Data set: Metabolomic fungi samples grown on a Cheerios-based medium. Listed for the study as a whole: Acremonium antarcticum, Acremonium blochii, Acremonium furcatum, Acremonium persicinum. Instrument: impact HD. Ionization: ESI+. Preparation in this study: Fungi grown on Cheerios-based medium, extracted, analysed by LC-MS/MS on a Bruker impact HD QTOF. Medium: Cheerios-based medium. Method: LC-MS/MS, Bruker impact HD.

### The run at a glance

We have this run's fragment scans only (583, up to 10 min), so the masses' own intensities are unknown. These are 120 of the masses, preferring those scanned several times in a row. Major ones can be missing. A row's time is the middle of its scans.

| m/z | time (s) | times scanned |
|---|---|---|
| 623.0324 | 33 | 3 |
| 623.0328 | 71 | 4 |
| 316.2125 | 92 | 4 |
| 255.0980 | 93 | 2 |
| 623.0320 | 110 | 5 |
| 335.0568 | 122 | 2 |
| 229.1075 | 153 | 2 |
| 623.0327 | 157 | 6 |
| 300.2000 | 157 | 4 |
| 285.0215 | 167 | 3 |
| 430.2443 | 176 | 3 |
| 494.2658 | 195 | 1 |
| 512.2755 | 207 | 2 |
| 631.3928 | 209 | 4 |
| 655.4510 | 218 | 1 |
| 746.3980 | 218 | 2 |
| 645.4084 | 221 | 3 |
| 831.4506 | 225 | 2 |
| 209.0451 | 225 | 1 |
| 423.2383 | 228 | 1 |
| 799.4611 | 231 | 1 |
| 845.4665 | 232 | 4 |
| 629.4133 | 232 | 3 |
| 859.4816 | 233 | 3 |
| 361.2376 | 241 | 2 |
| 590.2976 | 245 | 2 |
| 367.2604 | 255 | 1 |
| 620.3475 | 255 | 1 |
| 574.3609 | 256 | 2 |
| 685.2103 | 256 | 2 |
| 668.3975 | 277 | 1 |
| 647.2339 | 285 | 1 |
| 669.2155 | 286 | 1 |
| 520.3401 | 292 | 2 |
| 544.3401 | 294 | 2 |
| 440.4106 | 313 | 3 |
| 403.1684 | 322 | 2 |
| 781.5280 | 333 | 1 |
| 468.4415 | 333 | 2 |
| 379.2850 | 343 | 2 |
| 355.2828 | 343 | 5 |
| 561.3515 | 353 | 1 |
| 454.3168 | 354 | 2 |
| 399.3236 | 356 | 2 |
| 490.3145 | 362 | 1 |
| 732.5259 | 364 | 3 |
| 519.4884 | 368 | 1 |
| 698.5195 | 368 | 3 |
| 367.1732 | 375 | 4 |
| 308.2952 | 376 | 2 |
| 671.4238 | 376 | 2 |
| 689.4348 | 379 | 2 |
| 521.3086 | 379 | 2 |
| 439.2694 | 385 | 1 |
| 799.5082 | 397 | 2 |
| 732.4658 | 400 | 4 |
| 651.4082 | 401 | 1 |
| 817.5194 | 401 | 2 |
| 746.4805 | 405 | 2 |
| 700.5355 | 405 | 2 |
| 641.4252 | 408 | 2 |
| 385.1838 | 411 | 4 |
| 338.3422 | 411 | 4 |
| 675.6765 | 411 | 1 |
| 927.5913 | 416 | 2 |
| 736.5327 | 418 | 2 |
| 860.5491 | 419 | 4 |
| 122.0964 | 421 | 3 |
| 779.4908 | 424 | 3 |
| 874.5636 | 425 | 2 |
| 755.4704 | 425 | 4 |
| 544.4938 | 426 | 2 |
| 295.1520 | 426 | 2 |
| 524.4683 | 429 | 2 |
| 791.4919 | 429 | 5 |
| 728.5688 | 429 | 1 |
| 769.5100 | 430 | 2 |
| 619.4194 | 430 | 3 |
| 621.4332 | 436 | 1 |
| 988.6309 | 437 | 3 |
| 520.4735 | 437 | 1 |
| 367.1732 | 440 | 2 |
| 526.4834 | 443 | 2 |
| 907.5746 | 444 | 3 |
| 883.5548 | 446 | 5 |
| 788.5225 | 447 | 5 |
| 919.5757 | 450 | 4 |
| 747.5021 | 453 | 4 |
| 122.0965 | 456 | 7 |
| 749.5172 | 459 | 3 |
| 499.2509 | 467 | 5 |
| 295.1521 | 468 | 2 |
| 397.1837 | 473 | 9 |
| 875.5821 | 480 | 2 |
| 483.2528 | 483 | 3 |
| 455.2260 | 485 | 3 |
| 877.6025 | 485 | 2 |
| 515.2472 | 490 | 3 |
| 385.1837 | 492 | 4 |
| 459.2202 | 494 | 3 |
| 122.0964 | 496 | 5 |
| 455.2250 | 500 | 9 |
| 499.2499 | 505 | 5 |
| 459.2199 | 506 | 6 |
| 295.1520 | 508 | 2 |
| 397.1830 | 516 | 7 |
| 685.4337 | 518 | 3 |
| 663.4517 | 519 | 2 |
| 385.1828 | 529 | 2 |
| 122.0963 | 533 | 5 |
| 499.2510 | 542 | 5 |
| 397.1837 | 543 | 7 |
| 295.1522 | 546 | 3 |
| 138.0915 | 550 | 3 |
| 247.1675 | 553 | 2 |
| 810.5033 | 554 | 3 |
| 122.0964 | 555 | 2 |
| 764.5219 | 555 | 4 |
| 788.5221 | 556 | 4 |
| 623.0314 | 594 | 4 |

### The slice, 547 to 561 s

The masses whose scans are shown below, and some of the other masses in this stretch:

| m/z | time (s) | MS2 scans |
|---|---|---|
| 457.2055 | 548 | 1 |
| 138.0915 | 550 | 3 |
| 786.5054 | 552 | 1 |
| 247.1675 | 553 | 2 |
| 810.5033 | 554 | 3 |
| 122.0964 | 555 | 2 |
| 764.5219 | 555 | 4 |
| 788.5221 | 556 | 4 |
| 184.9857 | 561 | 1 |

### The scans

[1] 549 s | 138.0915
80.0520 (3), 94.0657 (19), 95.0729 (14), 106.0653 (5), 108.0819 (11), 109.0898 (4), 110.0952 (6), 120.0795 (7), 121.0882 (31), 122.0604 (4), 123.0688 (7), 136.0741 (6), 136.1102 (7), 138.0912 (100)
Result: Likely formula C8H11NO ([M+H]+, ion C8H12NO+).

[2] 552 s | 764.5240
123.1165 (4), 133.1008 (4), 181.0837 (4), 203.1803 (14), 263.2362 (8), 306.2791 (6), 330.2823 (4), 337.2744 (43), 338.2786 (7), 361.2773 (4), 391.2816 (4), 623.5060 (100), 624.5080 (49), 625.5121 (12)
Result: Fragments are those of a phosphatidylethanolamine. Mass fits PE 38:6, C43H74NO8P, as [M+H]+. Only the total of carbons and double bonds is known.

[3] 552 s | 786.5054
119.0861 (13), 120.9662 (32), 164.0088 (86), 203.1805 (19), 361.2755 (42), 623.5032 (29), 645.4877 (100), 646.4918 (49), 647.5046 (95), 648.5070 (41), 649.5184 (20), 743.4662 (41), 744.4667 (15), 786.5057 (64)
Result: Appears at about the same time as scan 2, and the two masses fit one molecule, C43H74NO8P, as [M+H]+ there and [M+Na]+ here. So this ion is probably C43H74NNaO8P+.

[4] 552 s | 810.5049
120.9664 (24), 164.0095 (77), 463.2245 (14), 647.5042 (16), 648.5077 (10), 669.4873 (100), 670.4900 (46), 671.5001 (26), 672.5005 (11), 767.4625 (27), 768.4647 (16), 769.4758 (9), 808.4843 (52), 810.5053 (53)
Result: Likely formula C45H74NO8P ([M+Na]+, ion C45H74NNaO8P+). Class: Glycerophospholipids.

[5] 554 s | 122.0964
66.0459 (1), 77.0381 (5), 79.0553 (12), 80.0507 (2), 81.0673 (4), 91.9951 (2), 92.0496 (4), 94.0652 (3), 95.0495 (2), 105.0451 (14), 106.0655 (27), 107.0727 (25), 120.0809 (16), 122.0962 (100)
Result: Likely formula C8H11N ([M+H]+, ion C8H12N+).
Ranked candidates for C8H11N [M+H]+:
- 2,4,6-Trimethylpyridine, Cc1cc(C)nc(C)c1, p=21%
- 3,5-Xylidine, Cc1cc(C)cc(N)c1, p=4%
- 2,3-Xylidine, Cc1cccc(N)c1C, p=3%
- 2,4-Dimethylaniline, Cc1ccc(N)c(C)c1, p=3%
- other, p=69%

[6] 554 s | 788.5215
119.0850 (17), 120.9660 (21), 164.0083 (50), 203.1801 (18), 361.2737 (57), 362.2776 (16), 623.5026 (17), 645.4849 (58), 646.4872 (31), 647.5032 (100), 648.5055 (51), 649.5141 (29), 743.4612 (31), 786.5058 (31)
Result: Appears at about the same time as scan 4, and together they fit one molecule, C45H74NO8P, as [M+Na]+ there and [M+H]+ here. phosphatidylethanolamine; PE 40:8; C45H74NO8P; [M+H]+. Only the total of carbons and double bonds is known.

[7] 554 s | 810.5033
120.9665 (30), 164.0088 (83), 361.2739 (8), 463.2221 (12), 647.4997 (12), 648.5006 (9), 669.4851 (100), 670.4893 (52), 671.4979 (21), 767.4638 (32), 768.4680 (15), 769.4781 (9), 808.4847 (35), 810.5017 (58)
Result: Comes out with scan 6, and the two masses fit one molecule, C45H74NO8P, as [M+H]+ there and [M+Na]+ here. That would make the ion C45H74NNaO8P+.

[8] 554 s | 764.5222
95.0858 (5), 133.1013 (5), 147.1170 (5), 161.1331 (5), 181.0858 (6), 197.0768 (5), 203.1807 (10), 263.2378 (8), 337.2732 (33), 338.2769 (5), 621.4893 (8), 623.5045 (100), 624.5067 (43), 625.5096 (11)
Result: phosphatidylethanolamine; PE 38:6; C43H74NO8P; [M+H]+.

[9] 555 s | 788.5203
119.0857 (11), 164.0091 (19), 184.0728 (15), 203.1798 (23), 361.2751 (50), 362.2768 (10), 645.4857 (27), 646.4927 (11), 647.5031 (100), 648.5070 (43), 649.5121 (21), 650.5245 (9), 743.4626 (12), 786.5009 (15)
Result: Comes out with scan 4, and together they fit one molecule, C45H74NO8P, as [M+Na]+ there and [M+H]+ here. The ion is then C45H75NO8P+.

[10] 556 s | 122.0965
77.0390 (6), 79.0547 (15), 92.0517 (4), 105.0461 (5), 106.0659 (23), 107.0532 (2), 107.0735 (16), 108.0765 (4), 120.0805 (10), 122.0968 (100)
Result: Likely formula C8H11N ([M+H]+, ion C8H12N+). Class: Pyridines and derivatives.
Ranked candidates for C8H11N [M+H]+:
- 2,4,6-Trimethylpyridine, Cc1cc(C)nc(C)c1, p=38%
- 2,3,6-trimethylpyridine, Cc1ccc(C)c(C)n1, p=4%
- other, p=58%

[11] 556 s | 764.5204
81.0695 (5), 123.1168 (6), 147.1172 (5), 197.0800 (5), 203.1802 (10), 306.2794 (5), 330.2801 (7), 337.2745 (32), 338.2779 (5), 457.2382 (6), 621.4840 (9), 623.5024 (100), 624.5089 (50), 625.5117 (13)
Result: phosphatidylethanolamine; PE 38:6; C43H74NO8P; [M+H]+. Only the total of carbons and double bonds is known.

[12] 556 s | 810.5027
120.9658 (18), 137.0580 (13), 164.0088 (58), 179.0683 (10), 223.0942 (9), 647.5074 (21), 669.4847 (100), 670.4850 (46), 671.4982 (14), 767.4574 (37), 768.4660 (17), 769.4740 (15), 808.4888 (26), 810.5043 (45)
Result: Elutes with scan 6, and together they fit one molecule, C45H74NO8P, as [M+H]+ there and [M+Na]+ here. That would make the ion C45H74NNaO8P+.

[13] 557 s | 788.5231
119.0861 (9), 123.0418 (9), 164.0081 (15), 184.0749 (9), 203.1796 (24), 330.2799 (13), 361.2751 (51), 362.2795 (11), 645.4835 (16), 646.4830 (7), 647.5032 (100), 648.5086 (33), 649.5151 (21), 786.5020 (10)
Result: Comes out with scan 4, and together they fit one molecule, C45H74NO8P, as [M+Na]+ there and [M+H]+ here. The ion is then C45H75NO8P+.

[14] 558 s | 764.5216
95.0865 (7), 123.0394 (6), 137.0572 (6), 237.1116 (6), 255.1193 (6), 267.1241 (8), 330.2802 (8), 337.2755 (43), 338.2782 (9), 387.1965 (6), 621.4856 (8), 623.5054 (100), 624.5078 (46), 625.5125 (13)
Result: Level 3: PE 38:6 | C43H74NO8P | [M+H]+.

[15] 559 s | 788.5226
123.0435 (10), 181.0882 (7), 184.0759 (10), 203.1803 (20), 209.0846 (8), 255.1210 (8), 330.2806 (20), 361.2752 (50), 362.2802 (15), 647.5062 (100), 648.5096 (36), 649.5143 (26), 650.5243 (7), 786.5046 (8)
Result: Comes out with scan 4, and the two masses fit one molecule, C45H74NO8P, as [M+Na]+ there and [M+H]+ here. That would make the ion C45H75NO8P+.

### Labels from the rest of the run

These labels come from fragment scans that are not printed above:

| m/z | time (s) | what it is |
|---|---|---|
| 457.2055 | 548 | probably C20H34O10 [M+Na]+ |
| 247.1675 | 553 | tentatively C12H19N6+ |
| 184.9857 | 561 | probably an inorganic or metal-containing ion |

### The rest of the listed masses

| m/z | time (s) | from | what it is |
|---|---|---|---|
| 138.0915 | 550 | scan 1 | probably C8H11NO [M+H]+ |
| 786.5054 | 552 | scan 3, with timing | probably [M+Na]+ of the molecule that gives 764.5219 (PE 38:6) |
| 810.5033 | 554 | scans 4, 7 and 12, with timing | probably [M+Na]+ of the molecule that gives 788.5221 (PE 40:8) |
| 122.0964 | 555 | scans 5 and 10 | probably C8H11N [M+H]+ |
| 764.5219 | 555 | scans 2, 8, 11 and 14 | PE 38:6, C43H74NO8P [M+H]+ |
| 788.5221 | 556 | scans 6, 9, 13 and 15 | PE 40:8, C45H74NO8P [M+H]+ |

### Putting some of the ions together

- At 555 s, 2 masses probably come from one molecule, PE 38:6 (C43H74NO8P): 764.5219 [M+H]+ and 786.5054 [M+Na]+.
- At 556 s, 2 masses probably come from one molecule, PE 40:8 (C45H74NO8P): 788.5221 [M+H]+ and 810.5033 [M+Na]+.